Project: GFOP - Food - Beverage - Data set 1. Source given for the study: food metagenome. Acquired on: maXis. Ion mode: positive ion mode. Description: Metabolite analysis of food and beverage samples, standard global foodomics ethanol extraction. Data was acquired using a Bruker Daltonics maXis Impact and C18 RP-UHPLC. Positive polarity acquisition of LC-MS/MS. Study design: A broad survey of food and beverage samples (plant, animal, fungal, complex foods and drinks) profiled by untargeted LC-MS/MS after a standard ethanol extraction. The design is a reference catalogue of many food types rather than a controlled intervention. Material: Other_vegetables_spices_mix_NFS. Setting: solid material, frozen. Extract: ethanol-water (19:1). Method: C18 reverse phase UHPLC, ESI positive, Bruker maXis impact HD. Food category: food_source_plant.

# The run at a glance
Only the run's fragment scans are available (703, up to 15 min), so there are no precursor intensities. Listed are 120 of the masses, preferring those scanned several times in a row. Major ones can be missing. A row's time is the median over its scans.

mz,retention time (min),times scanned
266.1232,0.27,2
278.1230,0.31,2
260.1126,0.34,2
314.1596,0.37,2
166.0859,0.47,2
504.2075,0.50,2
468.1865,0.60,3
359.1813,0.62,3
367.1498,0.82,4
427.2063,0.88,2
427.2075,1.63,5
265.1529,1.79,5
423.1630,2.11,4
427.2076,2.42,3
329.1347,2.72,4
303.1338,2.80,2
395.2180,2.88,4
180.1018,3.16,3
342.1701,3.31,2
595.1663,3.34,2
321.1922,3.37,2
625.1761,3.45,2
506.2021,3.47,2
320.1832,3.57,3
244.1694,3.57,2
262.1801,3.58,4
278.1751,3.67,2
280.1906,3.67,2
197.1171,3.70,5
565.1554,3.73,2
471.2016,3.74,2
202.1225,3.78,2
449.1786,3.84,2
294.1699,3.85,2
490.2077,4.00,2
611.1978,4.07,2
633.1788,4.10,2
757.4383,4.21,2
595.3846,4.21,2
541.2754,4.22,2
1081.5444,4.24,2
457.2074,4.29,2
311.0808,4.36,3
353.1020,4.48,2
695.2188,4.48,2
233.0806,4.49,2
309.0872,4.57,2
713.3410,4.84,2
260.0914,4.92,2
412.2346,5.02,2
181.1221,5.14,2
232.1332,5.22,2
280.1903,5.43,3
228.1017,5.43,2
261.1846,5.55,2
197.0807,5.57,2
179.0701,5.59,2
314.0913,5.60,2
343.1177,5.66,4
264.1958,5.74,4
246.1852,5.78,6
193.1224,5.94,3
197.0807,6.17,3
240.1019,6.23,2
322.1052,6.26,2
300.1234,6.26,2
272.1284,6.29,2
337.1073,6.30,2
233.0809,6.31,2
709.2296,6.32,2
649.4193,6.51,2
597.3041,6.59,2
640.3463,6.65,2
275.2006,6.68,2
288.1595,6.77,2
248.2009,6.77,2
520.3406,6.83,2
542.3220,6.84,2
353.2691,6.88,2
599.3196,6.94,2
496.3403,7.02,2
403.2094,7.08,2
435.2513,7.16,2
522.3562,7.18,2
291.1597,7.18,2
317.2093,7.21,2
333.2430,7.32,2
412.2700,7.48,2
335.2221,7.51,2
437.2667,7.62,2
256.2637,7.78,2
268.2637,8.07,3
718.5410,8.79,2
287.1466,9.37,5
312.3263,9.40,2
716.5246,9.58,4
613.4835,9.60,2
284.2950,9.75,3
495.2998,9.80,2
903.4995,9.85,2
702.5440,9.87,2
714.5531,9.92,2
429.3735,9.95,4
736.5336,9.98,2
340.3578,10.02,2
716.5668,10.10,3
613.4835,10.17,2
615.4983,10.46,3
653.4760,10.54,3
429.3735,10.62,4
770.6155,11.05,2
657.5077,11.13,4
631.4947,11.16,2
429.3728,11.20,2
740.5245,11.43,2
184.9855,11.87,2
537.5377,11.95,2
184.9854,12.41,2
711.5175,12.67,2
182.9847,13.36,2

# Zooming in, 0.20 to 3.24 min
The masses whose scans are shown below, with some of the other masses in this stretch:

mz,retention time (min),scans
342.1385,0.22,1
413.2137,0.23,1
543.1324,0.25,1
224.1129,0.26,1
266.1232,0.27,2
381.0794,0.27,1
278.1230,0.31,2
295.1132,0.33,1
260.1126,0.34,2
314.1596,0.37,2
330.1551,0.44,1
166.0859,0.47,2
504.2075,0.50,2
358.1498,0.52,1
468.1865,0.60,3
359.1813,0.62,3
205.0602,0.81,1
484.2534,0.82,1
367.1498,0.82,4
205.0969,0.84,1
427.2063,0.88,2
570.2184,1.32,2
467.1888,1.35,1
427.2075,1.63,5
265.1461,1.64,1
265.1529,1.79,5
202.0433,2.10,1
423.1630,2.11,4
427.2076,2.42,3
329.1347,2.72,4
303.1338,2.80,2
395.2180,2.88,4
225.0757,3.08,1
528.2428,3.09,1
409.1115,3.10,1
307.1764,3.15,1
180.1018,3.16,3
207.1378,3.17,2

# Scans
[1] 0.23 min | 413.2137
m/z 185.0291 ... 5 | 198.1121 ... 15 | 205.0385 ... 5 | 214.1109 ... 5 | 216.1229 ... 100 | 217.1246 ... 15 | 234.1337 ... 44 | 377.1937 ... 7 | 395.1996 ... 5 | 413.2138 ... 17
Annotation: Likely formula C16H32N2O10 ([M+H]+, ion C16H33N2O10+). Estimated probability 0.95.
Chance of each structure for C16H32N2O10 [M+H]+: O=C(CNCCCCNCC(=O)C(O)C(O)C(O)CO)C(O)C(O)C(O)CO (in silico) 6%; OC1COC(O)(CNCCCCNCC2(O)OCC(O)C(O)C2O)C(O)C1O (in silico) 5%; none of these 89%
Peak assignments: m/z 413.2138 C16H33N2O10+ precursor; m/z 234.1337 C10H20NO5+ (C6H13NO5 lost); m/z 216.1229 C10H18NO4+ (C6H15NO6 lost); m/z 198.1121 C10H16NO3+; m/z 185.0291 C4H9O8+

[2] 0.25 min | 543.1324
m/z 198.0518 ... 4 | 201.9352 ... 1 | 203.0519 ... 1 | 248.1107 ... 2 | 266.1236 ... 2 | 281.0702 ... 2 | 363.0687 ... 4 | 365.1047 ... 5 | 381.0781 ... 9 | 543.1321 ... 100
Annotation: Likely formula C21H28O15 ([M+Na]+, ion C21H28NaO15+). Estimated probability 0.75.
Peak assignments: m/z 543.1321 C21H28NaO15+ precursor; m/z 381.0781 C15H18NaO10+ (C6H10O5 lost); m/z 365.1047 C12H22NaO11+ (C9H6O4 lost); m/z 363.0687 C15H16NaO9+ (C6H12O6 lost); m/z 203.0519 C6H12NaO6+; m/z 198.0518 C9H10O5+•

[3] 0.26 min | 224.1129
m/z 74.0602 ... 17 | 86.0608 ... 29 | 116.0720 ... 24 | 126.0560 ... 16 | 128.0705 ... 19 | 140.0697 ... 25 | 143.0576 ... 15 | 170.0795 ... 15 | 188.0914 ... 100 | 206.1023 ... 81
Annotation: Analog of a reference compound (CC(NC(C=O)C(O)C(O)C(O)CO)C(O)O); mass difference -30.0106, -CH2O. (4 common, 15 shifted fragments) That gives C8H17NO6 ([M+H]+). The scaffold is a hypothesis.
Peak assignments: m/z 206.1023 C8H16NO5+ (H2O lost); m/z 188.0914 C8H14NO4+ (2 H2O lost); m/z 140.0697 C7H10NO2+; m/z 128.0705 C6H10NO2+; m/z 86.0608 C4H8NO+ (C4H10O5 lost); m/z 74.0602 C3H8NO+ (C5H10O5 lost)

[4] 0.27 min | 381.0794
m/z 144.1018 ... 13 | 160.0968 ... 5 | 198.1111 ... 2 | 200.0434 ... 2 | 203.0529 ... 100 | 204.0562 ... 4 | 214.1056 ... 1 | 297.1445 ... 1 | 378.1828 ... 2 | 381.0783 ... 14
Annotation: Tentative composition C15H18NaO10+. This scan alone may not settle the call. Estimated probability 0.76.
Peak assignments: m/z 381.0783 C15H18NaO10+ precursor; m/z 203.0529 C6H12NaO6+ (C9H6O4 lost)

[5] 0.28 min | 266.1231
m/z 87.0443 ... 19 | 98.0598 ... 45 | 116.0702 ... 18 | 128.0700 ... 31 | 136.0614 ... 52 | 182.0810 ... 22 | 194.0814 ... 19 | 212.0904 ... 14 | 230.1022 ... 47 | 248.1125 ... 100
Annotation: Likely formula C10H19NO7 ([M+H]+, ion C10H20NO7+). Estimated probability 0.86.
Chance of each structure for C10H19NO7 [M+H]+: 1-[(3-carboxypropyl)amino]-1-deoxy-fructofuranose, O=C(O)CCCNCC1(O)OC(CO)C(O)C1O 19%; O=C(O)CCCNCC1(O)OCC(O)C(O)C1O 7%; O=CC(NCCCC(=O)O)C(O)C(O)C(O)CO (in silico) 4%; O=C(O)CCCNC1C(O)OC(CO)C(O)C1O 4%; none of these 66%
Peak assignments: m/z 248.1125 C10H18NO6+ (H2O lost); m/z 230.1022 C10H16NO5+ (2 H2O lost); m/z 212.0904 C10H14NO4+ (3 H2O lost); m/z 194.0814 C10H12NO3+; m/z 182.0810 C9H12NO3+; m/z 128.0700 C6H10NO2+ (C4H10O5 lost); m/z 116.0702 C5H10NO2+ (C5H10O5 lost); m/z 98.0598 C5H8NO+ (C5H12O6 lost); m/z 87.0443 C4H7O2+ (C6H13NO5 lost)

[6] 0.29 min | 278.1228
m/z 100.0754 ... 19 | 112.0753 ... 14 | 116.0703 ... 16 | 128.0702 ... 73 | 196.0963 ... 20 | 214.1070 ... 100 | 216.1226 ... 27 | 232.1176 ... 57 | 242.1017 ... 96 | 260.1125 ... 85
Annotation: Likely formula C11H19NO7 ([M+H]+, ion C11H20NO7+). Estimated probability 0.98. Class: Carboxylic acids and derivatives.
Chance of each structure for C11H19NO7 [M+H]+: O=C(CN1CCCC1C(=O)O)C(O)C(O)C(O)CO 25%; O=C(O)C1CCCN1CC1(O)OCC(O)C(O)C1O 12%; N-(1-Deoxy-1-fructosyl)proline, O=C(O)C1CCCN1CC1(O)OC(CO)C(O)C1O 7%; O=C(O)C1CCCN1C1C(O)OC(CO)C(O)C1O 5%; none of these 51%
Peak assignments: m/z 260.1125 C11H18NO6+ (H2O lost); m/z 242.1017 C11H16NO5+ (2 H2O lost); m/z 232.1176 C10H18NO5+ (CH2O2 lost); m/z 216.1226 C10H18NO4+ (CH2O3 lost); m/z 214.1070 C10H16NO4+ (CH2O2 + H2O lost); m/z 196.0963 C10H14NO3+; m/z 128.0702 C6H10NO2+ (C5H10O5 lost); m/z 116.0703 C5H10NO2+ (C6H10O5 lost); m/z 112.0753 C6H10NO+ (C5H10O6 lost); m/z 100.0754 C5H10NO+ (C6H10O6 lost)

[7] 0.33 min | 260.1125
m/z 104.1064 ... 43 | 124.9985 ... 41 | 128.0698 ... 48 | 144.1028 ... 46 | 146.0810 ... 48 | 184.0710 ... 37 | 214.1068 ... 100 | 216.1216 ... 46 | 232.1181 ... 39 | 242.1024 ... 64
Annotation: Appears at about the same time as scan 6, and together they fit one molecule, C11H19NO7, as [M+H]+ there and [M+H-H2O]+ here. That would make the ion C11H18NO6+.
Peak assignments: m/z 242.1024 C11H16NO5+ (H2O lost); m/z 232.1181 C10H18NO5+ (CO lost); m/z 214.1068 C10H16NO4+ (CH2O2 lost); m/z 146.0810 C6H12NO3+ (C5H6O3 lost); m/z 128.0698 C6H10NO2+ (C5H8O4 lost); m/z 104.1064 C5H14NO+ (C6H4O5 lost)

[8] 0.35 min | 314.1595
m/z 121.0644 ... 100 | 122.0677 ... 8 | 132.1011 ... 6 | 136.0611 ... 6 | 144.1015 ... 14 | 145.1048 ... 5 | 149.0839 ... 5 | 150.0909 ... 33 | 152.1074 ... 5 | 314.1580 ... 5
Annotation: Likely formula C15H23NO6 ([M+H]+, ion C15H24NO6+). Estimated probability 0.91.
Chance of each structure for C15H23NO6 [M+H]+: CNCCc1ccc(OC2OC(CO)C(O)C(O)C2O)cc1 (in silico) 19%; none of these 81%
Peak assignments: m/z 314.1580 C15H24NO6+ precursor; m/z 152.1074 C9H14NO+ (C6H10O5 lost); m/z 150.0909 C9H12NO+ (C6H12O5 lost); m/z 144.1015 C7H14NO2+ (C8H10O4 lost); m/z 136.0611 C4H10NO4+ (C11H14O2 lost); m/z 132.1011 C6H14NO2+ (C9H10O4 lost); m/z 121.0644 C8H9O+ (C7H15NO5 lost)

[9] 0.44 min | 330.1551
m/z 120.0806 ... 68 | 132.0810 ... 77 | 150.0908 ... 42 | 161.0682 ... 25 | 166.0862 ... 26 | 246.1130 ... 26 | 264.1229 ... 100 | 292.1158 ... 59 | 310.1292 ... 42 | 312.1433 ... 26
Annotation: Likely formula C15H23NO7 ([M+H]+, ion C15H24NO7+). Estimated probability 0.96.
Chance of each structure for C15H23NO7 [M+H]+: 2-(2,3,4,5,6-pentahydroxyhexylamino)-3-phenylpropanoic acid, O=C(O)C(Cc1ccccc1)NCC(O)C(O)C(O)C(O)CO 45%; O=C(O)C(Cc1ccccc1)NC(CO)C(O)C(O)C(O)CO (in silico) 5%; none of these 50%
Peak assignments: m/z 312.1433 C15H22NO6+ (H2O lost); m/z 264.1229 C14H18NO4+; m/z 246.1130 C14H16NO3+; m/z 166.0862 C9H12NO2+ (C6H12O5 lost); m/z 150.0908 C9H12NO+ (C6H12O6 lost); m/z 132.0810 C9H10N+ (C6H14O7 lost); m/z 120.0806 C8H10N+

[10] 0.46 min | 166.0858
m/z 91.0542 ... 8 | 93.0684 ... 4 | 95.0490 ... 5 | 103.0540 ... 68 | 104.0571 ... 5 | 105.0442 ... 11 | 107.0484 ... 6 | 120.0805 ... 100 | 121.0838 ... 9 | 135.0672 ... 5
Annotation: [M+H]+ of Phenylalanine (C9H11NO2); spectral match. c1ccccc1CC(N)C(=O)O.
Peak assignments: m/z 120.0805 C8H10N+ phenylalanine immonium; m/z 107.0484 C7H7O+ (C2H5NO lost); m/z 103.0540 C8H7+ (CH5NO2 lost); m/z 95.0490 C6H7O+ (C3H5NO lost); m/z 91.0542 C7H7+ benzyl/tropylium

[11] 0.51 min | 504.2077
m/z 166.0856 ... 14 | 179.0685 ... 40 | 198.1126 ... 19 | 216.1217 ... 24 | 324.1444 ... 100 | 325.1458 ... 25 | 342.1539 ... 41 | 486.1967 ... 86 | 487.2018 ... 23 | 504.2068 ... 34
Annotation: Likely formula C22H33NO12 ([M+H]+, ion C22H34NO12+). Estimated probability 0.94.
Peak assignments: m/z 504.2068 C22H34NO12+ precursor; m/z 486.1967 C22H32NO11+ (H2O lost); m/z 342.1539 C16H24NO7+ (C6H10O5 lost); m/z 324.1444 C16H22NO6+ (C6H12O6 lost); m/z 216.1217 C10H18NO4+; m/z 198.1126 C10H16NO3+; m/z 166.0856 C9H12NO2+

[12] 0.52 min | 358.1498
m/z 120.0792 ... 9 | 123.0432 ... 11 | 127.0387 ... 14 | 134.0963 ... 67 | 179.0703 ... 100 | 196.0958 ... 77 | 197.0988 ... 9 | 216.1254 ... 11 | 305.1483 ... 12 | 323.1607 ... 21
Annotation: Ion formula C16H24NO8+; adduct and structure open. Estimated probability 0.98.
Peak assignments: m/z 196.0958 C10H14NO3+ (C6H10O5 lost); m/z 179.0703 C10H11O3+ (C6H13NO5 lost); m/z 127.0387 C6H7O3+; m/z 123.0432 C7H7O2+

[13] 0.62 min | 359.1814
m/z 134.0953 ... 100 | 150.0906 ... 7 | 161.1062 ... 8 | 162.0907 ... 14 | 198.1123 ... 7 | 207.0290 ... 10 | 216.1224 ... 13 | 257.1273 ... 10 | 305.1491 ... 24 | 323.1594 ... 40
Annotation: Likely formula C16H26N2O7 ([M+H]+, ion C16H27N2O7+). Estimated probability 0.82.
Chance of each structure for C16H26N2O7 [M+H]+: O=Cc1ccc(CO)n1CCCCNCC(=O)C(O)C(O)C(O)CO (in silico) 15%; none of these 85%
Peak assignments: m/z 323.1594 C16H23N2O5+ (2 H2O lost); m/z 305.1491 C16H21N2O4+ (3 H2O lost); m/z 257.1273 C15H17N2O2+; m/z 216.1224 C10H18NO4+ (C6H9NO3 lost); m/z 198.1123 C10H16NO3+ (C6H11NO4 lost); m/z 162.0907 C10H12NO+ (C6H15NO6 lost); m/z 161.1062 C10H13N2+ (C6H14O7 lost); m/z 150.0906 C9H12NO+; m/z 134.0953 C9H12N+

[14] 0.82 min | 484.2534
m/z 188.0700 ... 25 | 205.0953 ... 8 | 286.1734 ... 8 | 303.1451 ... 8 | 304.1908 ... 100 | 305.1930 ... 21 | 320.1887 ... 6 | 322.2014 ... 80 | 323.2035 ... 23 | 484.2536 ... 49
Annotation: Likely formula C24H37NO9 ([M+H]+, ion C24H38NO9+). Estimated probability 0.88.
Peak assignments: m/z 484.2536 C24H38NO9+ precursor; m/z 322.2014 C18H28NO4+ (C6H10O5 lost); m/z 304.1908 C18H26NO3+ (C6H12O6 lost); m/z 188.0700 C11H10NO2+

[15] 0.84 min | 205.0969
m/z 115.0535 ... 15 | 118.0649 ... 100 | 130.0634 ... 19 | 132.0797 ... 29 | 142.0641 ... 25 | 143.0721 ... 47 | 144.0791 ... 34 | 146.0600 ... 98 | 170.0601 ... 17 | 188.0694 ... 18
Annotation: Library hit: Tryptophan; C11H12N2O2; [M+H]+; c1ccc2[nH]cc(CC(N)C(=O)O)c2c1. Belongs to Organoheterocyclic compounds / Indoles and derivatives.
Peak assignments: m/z 188.0694 C11H10NO2+ (NH3 lost); m/z 170.0601 C11H8NO+ (H2O + NH3 lost); m/z 146.0600 C9H8NO+ (C2H5NO lost); m/z 143.0721 C10H9N+•; m/z 142.0641 C10H8N+ (CH5NO2 lost); m/z 132.0797 C9H10N+ from *Cc1c[nH]c2ccccc12; m/z 118.0649 C8H8N+ from *c1c[nH]c2ccccc12; m/z 115.0535 C9H7+ (C2H6N2O2 lost)

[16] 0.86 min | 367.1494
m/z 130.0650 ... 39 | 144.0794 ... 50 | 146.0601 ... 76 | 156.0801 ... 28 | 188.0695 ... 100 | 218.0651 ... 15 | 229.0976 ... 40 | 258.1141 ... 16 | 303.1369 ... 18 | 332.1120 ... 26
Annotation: Likely 1-beta-D-Glucopyranosyl-L-tryptophan, NC(Cc1cn(C2OC(CO)C(O)C(O)C2O)c2ccccc12)C(=O)O (C17H22N2O7, [M+H]+). Estimated probability 0.71. Class: Nucleoside and nucleotide analogues.
Chance of each structure for C17H22N2O7 [M+H]+: 1-beta-D-Glucopyranosyl-L-tryptophan, NC(Cc1cn(C2OC(CO)C(O)C(O)C2O)c2ccccc12)C(=O)O 71%; Tryptophan 2-C-mannoside, NC(Cc1c(C2OC(CO)C(O)C(O)C2O)[nH]c2ccccc12)C(=O)O 9%; none of these 20%
Peak assignments: m/z 332.1120 C17H18NO6+ (H2O + NH3 lost); m/z 229.0976 C13H13N2O2+ (C4H10O5 lost); m/z 218.0651 C8H12NO6+ (C9H11NO lost); m/z 188.0695 C11H10NO2+ (C6H13NO5 lost); m/z 156.0801 C11H10N+; m/z 146.0601 C9H8NO+; m/z 130.0650 C9H8N+ indolylmethyl (quinolinium)

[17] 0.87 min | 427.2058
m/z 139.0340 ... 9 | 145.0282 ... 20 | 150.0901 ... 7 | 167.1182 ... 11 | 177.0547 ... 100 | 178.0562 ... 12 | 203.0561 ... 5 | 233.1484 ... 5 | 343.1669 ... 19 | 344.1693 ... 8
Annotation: Likely formula C20H30N2O8 ([M+H]+, ion C20H31N2O8+). Estimated probability 0.93. Class: Cinnamic acids and derivatives.
Chance of each structure for C20H30N2O8 [M+H]+: COc1cc(C=CC(=O)NCCCCNCC(=O)C(O)C(O)C(O)CO)ccc1O (in silico) 21%; none of these 79%
Peak assignments: m/z 233.1484 C10H21N2O4+ (C10H10O4 lost); m/z 177.0547 C10H9O3+; m/z 167.1182 C9H15N2O+; m/z 150.0901 C9H12NO+; m/z 145.0282 C9H5O2+; m/z 139.0340 C2H7N2O5+

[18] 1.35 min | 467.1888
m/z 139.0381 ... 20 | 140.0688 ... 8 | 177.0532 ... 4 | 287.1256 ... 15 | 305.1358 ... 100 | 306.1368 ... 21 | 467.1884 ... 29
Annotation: Likely formula C21H32O10 ([M+Na]+, ion C21H32NaO10+). Estimated probability 0.94.
Peak assignments: m/z 467.1884 C21H32NaO10+ precursor; m/z 305.1358 C15H22NaO5+ (C6H10O5 lost); m/z 287.1256 C15H20NaO4+ (C6H12O6 lost); m/z 139.0381 C7H7O3+

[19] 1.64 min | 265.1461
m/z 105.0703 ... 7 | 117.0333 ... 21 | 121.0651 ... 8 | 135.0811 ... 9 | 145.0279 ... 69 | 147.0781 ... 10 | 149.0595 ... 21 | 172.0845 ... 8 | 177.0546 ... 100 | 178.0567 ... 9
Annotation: Low-mass fragments fit 105.0703 C8H9+. Formula: undetermined. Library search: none.

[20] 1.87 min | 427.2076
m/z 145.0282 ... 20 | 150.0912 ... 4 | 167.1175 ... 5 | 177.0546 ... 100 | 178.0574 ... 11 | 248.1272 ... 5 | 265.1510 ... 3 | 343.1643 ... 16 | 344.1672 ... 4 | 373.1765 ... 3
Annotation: Likely formula C20H30N2O8 ([M+H]+, ion C20H31N2O8+). Estimated probability 0.95. Class: Cinnamic acids and derivatives.
Chance of each structure for C20H30N2O8 [M+H]+: COc1cc(C=CC(=O)NCCCCNCC(=O)C(O)C(O)C(O)CO)ccc1O (in silico) 21%; none of these 79%
Peak assignments: m/z 343.1643 C19H23N2O4+; m/z 248.1272 C14H18NO3+ (C6H13NO5 lost); m/z 177.0546 C10H9O3+; m/z 167.1175 C9H15N2O+; m/z 145.0282 C9H5O2+

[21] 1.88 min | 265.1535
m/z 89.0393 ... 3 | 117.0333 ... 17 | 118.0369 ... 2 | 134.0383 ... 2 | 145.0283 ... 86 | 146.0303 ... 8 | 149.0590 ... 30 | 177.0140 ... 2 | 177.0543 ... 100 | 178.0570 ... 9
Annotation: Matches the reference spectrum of Feruloylputrescine. Formula C14H20N2O3, ion [M+H]+, structure COc1cc(C=CC(=O)NCCCCN)ccc1O.
Peak assignments: m/z 177.0543 C10H9O3+ feruloyl acylium; m/z 149.0590 C9H9O2+ from *C=Cc1ccc(O)c(OC)c1; m/z 145.0283 C9H5O2+; m/z 117.0333 C8H5O+ (C6H16N2O2 lost); m/z 89.0393 C7H5+ (C7H16N2O3 lost)

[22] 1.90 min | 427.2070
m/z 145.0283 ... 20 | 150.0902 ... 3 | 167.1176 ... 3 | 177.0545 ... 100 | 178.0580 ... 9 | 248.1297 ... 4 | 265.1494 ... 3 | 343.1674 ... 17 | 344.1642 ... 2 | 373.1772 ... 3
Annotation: Likely formula C20H30N2O8 ([M+H]+, ion C20H31N2O8+). Estimated probability 0.95. Class: Cinnamic acids and derivatives.
Chance of each structure for C20H30N2O8 [M+H]+: COc1cc(C=CC(=O)NCCCCNCC(=O)C(O)C(O)C(O)CO)ccc1O (in silico) 21%; none of these 79%
Peak assignments: m/z 177.0545 C10H9O3+; m/z 145.0283 C9H5O2+

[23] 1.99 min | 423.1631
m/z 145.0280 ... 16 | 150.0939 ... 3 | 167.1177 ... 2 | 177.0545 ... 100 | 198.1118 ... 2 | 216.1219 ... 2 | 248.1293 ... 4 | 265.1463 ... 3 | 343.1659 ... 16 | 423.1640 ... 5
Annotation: Tentative composition C19H28NaO9+. This ion alone may not settle the call. Estimated probability 0.66.
Peak assignments: m/z 423.1640 C19H28NaO9+ precursor; m/z 177.0545 C10H9O3+; m/z 145.0280 C9H5O2+

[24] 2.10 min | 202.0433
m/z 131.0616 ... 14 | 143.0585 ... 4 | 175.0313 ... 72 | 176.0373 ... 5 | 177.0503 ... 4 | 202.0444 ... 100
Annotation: [M+H]+ of C10H7N3S; best candidate, uncertain: Thiabendazole, c1ccc2[nH]c(-c3cscn3)nc2c1. This spectrum alone may not be enough to confirm it. Estimated probability 0.56.
Chance of each structure: Thiabendazole, c1ccc2[nH]c(-c3cscn3)nc2c1 as [M+H]+ 56%; 4-(3H-benzimidazol-1-ium-1-yl)-1,3-thiazole, c1ccc2c(c1)[nH]c[n+]2-c1cscn1 as [M+H]+ 5%; none of these 39%
Peak assignments: m/z 202.0444 C10H8N3S+ precursor; m/z 175.0313 C9H7N2S+ (HCN lost)

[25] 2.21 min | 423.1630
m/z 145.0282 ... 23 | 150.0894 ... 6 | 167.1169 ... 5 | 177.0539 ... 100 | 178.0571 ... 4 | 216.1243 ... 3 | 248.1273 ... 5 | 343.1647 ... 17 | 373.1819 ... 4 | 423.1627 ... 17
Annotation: Ion formula C19H28NaO9+; adduct and structure open. This ion alone may not settle the call. Estimated probability 0.90.
Peak assignments: m/z 423.1627 C19H28NaO9+ precursor; m/z 177.0539 C10H9O3+; m/z 145.0282 C9H5O2+

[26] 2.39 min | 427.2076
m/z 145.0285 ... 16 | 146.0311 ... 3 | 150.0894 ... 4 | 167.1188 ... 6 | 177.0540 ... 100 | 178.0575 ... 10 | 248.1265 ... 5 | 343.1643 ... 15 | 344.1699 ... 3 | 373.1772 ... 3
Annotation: Likely formula C20H30N2O8 ([M+H]+, ion C20H31N2O8+). Estimated probability 0.95.
Chance of each structure for C20H30N2O8 [M+H]+: COc1cc(C=CC(=O)NCCCCNCC(=O)C(O)C(O)C(O)CO)ccc1O (in silico) 21%; none of these 79%
Peak assignments: m/z 343.1643 C19H23N2O4+; m/z 177.0540 C10H9O3+; m/z 145.0285 C9H5O2+

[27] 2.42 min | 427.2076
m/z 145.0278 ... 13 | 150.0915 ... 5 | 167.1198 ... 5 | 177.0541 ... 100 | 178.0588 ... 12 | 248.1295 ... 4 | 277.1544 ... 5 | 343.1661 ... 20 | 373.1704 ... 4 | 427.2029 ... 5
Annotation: Likely formula C20H30N2O8 ([M+H]+, ion C20H31N2O8+). Estimated probability 0.94.
Chance of each structure for C20H30N2O8 [M+H]+: COc1cc(C=CC(=O)NCCCCNCC(=O)C(O)C(O)C(O)CO)ccc1O (in silico) 21%; none of these 79%
Peak assignments: m/z 427.2029 C20H31N2O8+ precursor; m/z 343.1661 C19H23N2O4+; m/z 277.1544 C15H21N2O3+ (C5H10O5 lost); m/z 177.0541 C10H9O3+; m/z 150.0915 C9H12NO+; m/z 145.0278 C9H5O2+

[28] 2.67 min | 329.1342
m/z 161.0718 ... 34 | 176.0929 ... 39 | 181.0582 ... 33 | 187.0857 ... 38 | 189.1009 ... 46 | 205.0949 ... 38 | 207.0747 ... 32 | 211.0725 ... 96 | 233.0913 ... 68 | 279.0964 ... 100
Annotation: Likely formula C14H20N2O7 ([M+H]+, ion C14H21N2O7+). Estimated probability 0.91.
Chance of each structure for C14H20N2O7 [M+H]+: CC=C(NC1=C(OC)C(=NCC(=O)O)CC(O)(CO)C1)C(=O)O 21%; COC1=C(NC(C(=O)O)C(C)O)C=C(CO)CC1=NCC(=O)O (in silico) 7%; none of these 72%
Peak assignments: m/z 279.0964 C13H15N2O5+; m/z 233.0913 C12H13N2O3+; m/z 187.0857 C11H11N2O+

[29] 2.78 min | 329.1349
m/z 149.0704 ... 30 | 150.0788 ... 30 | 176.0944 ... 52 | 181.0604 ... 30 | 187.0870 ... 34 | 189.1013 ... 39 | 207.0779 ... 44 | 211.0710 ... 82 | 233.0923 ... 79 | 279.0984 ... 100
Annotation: Likely formula C14H20N2O7 ([M+H]+, ion C14H21N2O7+). Estimated probability 0.91.
Chance of each structure for C14H20N2O7 [M+H]+: CC=C(NC1=C(OC)C(=NCC(=O)O)CC(O)(CO)C1)C(=O)O 21%; COC1=C(NC(C(=O)O)C(C)O)C=C(CO)CC1=NCC(=O)O (in silico) 7%; none of these 72%
Peak assignments: m/z 279.0984 C13H15N2O5+; m/z 233.0923 C12H13N2O3+; m/z 211.0710 C9H11N2O4+ (C5H10O3 lost); m/z 189.1013 C11H13N2O+ (C3H8O6 lost); m/z 187.0870 C11H11N2O+; m/z 181.0604 C8H9N2O3+ (C6H12O4 lost); m/z 176.0944 C10H12N2O+•; m/z 150.0788 C8H10N2O+•; m/z 149.0704 C8H9N2O+ (C6H12O6 lost)

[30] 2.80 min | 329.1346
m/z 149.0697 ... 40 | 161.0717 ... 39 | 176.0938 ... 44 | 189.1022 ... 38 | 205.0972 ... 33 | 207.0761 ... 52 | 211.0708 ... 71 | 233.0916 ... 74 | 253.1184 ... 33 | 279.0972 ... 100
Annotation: Likely formula C14H20N2O7 ([M+H]+, ion C14H21N2O7+). Estimated probability 0.92.
Chance of each structure for C14H20N2O7 [M+H]+: CC=C(NC1=C(OC)C(=NCC(=O)O)CC(O)(CO)C1)C(=O)O 21%; COC1=C(NC(C(=O)O)C(C)O)C=C(CO)CC1=NCC(=O)O (in silico) 7%; none of these 72%
Peak assignments: m/z 279.0972 C13H15N2O5+; m/z 253.1184 C12H17N2O4+ (C2H4O3 lost); m/z 233.0916 C12H13N2O3+; m/z 211.0708 C9H11N2O4+ (C5H10O3 lost); m/z 207.0761 C10H11N2O3+ (C4H10O4 lost); m/z 205.0972 C11H13N2O2+ (C3H8O5 lost); m/z 189.1022 C11H13N2O+ (C3H8O6 lost); m/z 176.0938 C10H12N2O+•; m/z 161.0717 C9H9N2O+ (C5H12O6 lost); m/z 149.0697 C8H9N2O+ (C6H12O6 lost)

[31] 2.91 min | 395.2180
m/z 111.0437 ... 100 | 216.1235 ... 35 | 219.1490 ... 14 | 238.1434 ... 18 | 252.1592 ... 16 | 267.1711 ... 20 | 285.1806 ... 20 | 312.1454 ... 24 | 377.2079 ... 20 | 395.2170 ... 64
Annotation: Likely formula C20H30N2O6 ([M+H]+, ion C20H31N2O6+). Estimated probability 0.89.
Peak assignments: m/z 395.2170 C20H31N2O6+ precursor; m/z 377.2079 C20H29N2O5+ (H2O lost); m/z 312.1454 C18H20N2O3+•; m/z 285.1806 C14H25N2O4+ (C6H6O2 lost); m/z 267.1711 C14H23N2O3+ (C6H8O3 lost); m/z 252.1592 C14H22NO3+ (C6H9NO3 lost); m/z 238.1434 C13H20NO3+ (C7H11NO3 lost); m/z 219.1490 C13H19N2O+ (C7H12O5 lost); m/z 216.1235 C10H18NO4+ (C10H13NO2 lost); m/z 111.0437 C6H7O2+

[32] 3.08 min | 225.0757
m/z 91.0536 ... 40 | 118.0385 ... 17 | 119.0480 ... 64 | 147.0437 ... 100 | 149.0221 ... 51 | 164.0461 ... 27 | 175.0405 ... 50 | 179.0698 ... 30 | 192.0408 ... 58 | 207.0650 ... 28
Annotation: [M+H]+ of C11H12O5; best candidate, uncertain: Sinapic acid, COc1cc(C=CC(=O)O)cc(OC)c1O. Estimated probability 0.55. Class: Cinnamic acids and derivatives.
Chance of each structure for C11H12O5 [M+H]+: Sinapic acid, COc1cc(C=CC(=O)O)cc(OC)c1O 55%; 3-(3-hydroxy-4,5-dimethoxyphenyl)prop-2-enoic acid, COc1cc(C=CC(=O)O)cc(O)c1OC 8%; none of these 37%
Peak assignments: m/z 207.0650 C11H11O4+ (H2O lost); m/z 192.0408 C10H8O4+•; m/z 179.0698 C10H11O3+ (CH2O2 lost); m/z 164.0461 C9H8O3+•; m/z 147.0437 C9H7O2+ (C2H6O3 lost); m/z 119.0480 C8H7O+ (C3H6O4 lost); m/z 91.0536 C7H7+ (C4H6O5 lost)

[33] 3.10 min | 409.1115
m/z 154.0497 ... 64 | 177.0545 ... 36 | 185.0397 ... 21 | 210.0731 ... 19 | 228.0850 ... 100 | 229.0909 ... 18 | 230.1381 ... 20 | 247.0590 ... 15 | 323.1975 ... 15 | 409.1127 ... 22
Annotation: Tentative composition C17H22NaO10+. This ion alone may not settle the call.

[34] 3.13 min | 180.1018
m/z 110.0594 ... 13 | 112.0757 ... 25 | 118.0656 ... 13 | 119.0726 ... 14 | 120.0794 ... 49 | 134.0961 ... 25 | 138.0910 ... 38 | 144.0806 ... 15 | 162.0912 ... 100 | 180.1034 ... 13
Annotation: Likely formula C10H13NO2 ([M+H]+, ion C10H14NO2+). Estimated probability 0.96.
Peak assignments: m/z 180.1034 C10H14NO2+ precursor; m/z 162.0912 C10H12NO+ (H2O lost); m/z 144.0806 C10H10N+ (2 H2O lost); m/z 138.0910 C8H12NO+ (C2H2O lost); m/z 134.0961 C9H12N+ (CH2O2 lost); m/z 119.0726 C8H9N+•; m/z 118.0656 C8H8N+ (C2H6O2 lost); m/z 112.0757 C6H10NO+ (C4H4O lost); m/z 110.0594 C6H8NO+ (C4H6O lost)

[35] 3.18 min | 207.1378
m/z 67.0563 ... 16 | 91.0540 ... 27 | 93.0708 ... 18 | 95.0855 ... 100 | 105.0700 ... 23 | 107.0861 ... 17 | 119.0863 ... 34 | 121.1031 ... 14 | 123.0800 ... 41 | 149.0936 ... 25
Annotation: Ion formula C13H19O2+; adduct and structure open. This ion alone may not settle the call. Estimated probability 0.98.
Peak assignments: m/z 123.0800 C8H11O+ (C5H8O lost); m/z 119.0863 C9H11+ (C4H8O2 lost); m/z 107.0861 C8H11+ (C5H8O2 lost); m/z 105.0700 C8H9+ (C5H10O2 lost); m/z 95.0855 C7H11+ (C6H8O2 lost); m/z 91.0540 C7H7+ (C6H12O2 lost)

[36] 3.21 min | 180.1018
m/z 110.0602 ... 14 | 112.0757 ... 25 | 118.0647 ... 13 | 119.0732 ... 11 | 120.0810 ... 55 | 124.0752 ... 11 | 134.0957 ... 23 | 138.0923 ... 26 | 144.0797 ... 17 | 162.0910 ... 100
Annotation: Likely formula C10H13NO2 ([M+H]+, ion C10H14NO2+). Estimated probability 0.96.
Peak assignments: m/z 162.0910 C10H12NO+ (H2O lost); m/z 144.0797 C10H10N+ (2 H2O lost); m/z 134.0957 C9H12N+ (CH2O2 lost); m/z 124.0752 C7H10NO+ (C3H4O lost); m/z 120.0810 C8H10N+ (C2H4O2 lost); m/z 119.0732 C8H9N+•; m/z 118.0647 C8H8N+ (C2H6O2 lost); m/z 112.0757 C6H10NO+ (C4H4O lost); m/z 110.0602 C6H8NO+ (C4H6O lost)

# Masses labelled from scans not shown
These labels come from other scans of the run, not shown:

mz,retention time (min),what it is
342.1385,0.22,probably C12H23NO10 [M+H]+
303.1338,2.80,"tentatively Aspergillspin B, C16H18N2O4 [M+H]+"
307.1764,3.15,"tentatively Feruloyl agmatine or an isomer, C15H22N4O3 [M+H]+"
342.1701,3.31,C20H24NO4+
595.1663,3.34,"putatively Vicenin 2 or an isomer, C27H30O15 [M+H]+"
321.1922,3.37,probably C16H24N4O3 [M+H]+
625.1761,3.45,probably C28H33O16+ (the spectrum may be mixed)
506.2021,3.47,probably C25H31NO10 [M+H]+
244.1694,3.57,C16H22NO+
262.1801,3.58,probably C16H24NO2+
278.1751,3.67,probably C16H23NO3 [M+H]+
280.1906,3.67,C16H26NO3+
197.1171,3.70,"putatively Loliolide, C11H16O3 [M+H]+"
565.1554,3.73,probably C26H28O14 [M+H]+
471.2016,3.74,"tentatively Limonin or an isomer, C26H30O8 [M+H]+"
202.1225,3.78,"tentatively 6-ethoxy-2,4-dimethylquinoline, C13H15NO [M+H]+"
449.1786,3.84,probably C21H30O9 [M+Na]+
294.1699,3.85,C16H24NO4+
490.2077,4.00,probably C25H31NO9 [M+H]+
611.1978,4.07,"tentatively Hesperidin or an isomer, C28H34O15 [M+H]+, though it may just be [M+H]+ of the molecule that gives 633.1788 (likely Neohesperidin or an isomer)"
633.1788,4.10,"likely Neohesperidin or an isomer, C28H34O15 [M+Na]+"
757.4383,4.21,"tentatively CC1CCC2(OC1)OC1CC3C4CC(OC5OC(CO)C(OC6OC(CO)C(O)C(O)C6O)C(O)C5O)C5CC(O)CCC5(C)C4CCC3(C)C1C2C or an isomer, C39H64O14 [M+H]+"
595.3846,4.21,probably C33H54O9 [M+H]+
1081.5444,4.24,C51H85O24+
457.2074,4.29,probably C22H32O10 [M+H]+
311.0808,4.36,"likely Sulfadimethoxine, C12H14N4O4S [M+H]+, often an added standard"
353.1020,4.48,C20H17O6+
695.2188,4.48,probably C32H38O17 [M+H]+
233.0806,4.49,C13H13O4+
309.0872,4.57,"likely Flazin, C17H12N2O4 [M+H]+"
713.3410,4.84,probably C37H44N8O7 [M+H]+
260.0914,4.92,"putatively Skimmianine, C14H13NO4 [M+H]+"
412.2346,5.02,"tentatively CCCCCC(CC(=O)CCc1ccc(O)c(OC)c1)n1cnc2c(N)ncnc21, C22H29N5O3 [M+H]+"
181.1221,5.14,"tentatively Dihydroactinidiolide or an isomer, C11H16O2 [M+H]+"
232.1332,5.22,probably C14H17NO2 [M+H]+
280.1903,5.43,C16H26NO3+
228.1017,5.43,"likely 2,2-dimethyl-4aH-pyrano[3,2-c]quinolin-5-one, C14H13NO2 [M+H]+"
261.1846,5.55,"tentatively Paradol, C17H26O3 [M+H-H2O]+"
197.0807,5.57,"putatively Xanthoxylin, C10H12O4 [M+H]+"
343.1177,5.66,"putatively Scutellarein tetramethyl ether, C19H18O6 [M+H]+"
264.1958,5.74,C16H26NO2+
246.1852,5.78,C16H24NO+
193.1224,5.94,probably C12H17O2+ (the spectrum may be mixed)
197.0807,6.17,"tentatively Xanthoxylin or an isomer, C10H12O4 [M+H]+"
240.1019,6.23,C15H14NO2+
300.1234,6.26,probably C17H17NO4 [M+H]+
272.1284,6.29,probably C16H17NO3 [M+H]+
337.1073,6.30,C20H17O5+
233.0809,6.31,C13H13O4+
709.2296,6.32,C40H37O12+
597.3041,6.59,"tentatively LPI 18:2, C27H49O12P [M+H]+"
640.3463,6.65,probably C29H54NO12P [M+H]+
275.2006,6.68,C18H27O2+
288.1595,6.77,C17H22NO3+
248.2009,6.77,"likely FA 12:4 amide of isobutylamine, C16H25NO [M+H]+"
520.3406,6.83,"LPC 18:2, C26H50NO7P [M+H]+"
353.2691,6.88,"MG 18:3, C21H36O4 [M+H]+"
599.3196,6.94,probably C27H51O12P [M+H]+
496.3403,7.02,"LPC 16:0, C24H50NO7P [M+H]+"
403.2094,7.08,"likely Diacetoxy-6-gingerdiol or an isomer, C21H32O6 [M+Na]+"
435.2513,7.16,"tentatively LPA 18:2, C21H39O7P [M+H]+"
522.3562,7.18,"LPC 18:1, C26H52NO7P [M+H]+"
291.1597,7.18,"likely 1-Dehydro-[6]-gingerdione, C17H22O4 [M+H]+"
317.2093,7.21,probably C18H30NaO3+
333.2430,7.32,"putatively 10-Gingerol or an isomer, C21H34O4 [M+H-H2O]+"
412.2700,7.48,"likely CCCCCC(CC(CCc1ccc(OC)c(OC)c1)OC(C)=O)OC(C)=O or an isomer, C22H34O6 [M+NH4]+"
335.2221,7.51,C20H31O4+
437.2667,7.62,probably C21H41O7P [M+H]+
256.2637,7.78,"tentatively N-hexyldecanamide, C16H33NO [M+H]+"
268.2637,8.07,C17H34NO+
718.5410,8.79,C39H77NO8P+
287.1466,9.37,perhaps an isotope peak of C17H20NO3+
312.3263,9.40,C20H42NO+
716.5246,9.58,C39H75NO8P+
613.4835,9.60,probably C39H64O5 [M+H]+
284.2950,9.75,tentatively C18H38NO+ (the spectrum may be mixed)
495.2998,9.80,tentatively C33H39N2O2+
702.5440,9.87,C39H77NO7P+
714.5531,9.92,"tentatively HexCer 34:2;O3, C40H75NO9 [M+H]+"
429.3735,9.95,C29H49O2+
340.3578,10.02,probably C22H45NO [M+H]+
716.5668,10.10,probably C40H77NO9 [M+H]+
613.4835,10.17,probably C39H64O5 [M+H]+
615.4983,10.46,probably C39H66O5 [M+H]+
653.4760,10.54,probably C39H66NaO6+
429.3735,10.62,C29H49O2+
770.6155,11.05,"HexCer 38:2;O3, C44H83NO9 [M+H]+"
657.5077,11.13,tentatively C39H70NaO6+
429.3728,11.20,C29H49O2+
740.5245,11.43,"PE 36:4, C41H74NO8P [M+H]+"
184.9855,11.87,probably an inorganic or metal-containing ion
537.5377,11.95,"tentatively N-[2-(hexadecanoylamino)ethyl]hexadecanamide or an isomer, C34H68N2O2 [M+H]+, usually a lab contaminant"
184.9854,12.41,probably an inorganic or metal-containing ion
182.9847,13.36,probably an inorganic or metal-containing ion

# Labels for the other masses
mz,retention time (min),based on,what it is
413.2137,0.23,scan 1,probably C16H32N2O10 [M+H]+
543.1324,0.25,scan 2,probably C21H28O15 [M+Na]+
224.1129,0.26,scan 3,probably C8H17NO6 [M+H]+
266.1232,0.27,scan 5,probably C10H19NO7 [M+H]+
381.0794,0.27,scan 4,tentatively C15H18NaO10+
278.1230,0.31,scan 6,probably C11H19NO7 [M+H]+
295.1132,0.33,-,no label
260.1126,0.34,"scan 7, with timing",probably [M+H-H2O]+ of the molecule that gives 278.1230 (C11H19NO7)
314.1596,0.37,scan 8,probably C15H23NO6 [M+H]+
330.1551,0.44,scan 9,probably C15H23NO7 [M+H]+
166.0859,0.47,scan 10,"putatively Phenylalanine, C9H11NO2 [M+H]+"
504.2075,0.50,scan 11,probably C22H33NO12 [M+H]+
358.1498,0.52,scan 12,C16H24NO8+
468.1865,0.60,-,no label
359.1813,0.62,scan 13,probably C16H26N2O7 [M+H]+
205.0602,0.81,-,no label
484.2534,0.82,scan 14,probably C24H37NO9 [M+H]+
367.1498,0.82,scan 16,"likely 1-beta-D-Glucopyranosyl-L-tryptophan, C17H22N2O7 [M+H]+"
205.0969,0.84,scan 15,"putatively Tryptophan, C11H12N2O2 [M+H]+"
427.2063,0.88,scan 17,probably C20H30N2O8 [M+H]+
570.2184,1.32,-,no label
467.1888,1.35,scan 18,probably C21H32O10 [M+Na]+
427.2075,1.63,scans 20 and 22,probably C20H30N2O8 [M+H]+
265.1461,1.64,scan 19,no label
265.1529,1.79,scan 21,"putatively Feruloylputrescine, C14H20N2O3 [M+H]+"
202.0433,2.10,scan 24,"tentatively Thiabendazole, C10H7N3S [M+H]+"
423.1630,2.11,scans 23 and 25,tentatively C19H28NaO9+
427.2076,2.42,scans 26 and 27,probably C20H30N2O8 [M+H]+
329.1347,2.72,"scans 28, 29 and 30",probably C14H20N2O7 [M+H]+
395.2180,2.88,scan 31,probably C20H30N2O6 [M+H]+
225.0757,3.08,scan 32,"tentatively Sinapic acid, C11H12O5 [M+H]+"
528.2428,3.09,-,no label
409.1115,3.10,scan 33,tentatively C17H22NaO10+
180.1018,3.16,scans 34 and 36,probably C10H13NO2 [M+H]+
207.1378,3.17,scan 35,probably C13H19O2+
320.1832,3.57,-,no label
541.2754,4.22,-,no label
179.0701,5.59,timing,probably [M+H-H2O]+ of the molecule that gives 197.0807 (putatively Xanthoxylin)
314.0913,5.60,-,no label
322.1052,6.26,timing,probably [M+Na]+ of the molecule that gives 300.1234 (C17H17NO4)
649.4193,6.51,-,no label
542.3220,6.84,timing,probably [M+Na]+ of the molecule that gives 520.3406 (LPC 18:2)
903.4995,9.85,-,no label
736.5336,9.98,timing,probably [M+Na]+ of the molecule that gives 714.5531 (tentatively HexCer 34:2;O3)
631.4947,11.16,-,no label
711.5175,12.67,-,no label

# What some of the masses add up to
- At 0.31 min, 2 masses probably come from one molecule, C11H19NO7: 278.1230 [M+H]+ and 260.1126 [M+H-H2O]+.
- At 5.57 min, 2 masses probably come from one molecule, putatively Xanthoxylin (C10H12O4): 197.0807 [M+H]+ and 179.0701 [M+H-H2O]+.
- At 6.26 min, 2 masses probably come from one molecule, C17H17NO4: 300.1234 [M+H]+ and 322.1052 [M+Na]+.
- At 6.83 min, 2 masses probably come from one molecule, LPC 18:2 (C26H50NO7P): 520.3406 [M+H]+ and 542.3220 [M+Na]+.
- At 9.92 min, 2 masses probably come from one molecule, tentatively HexCer 34:2;O3 (C40H75NO9): 714.5531 [M+H]+ and 736.5336 [M+Na]+.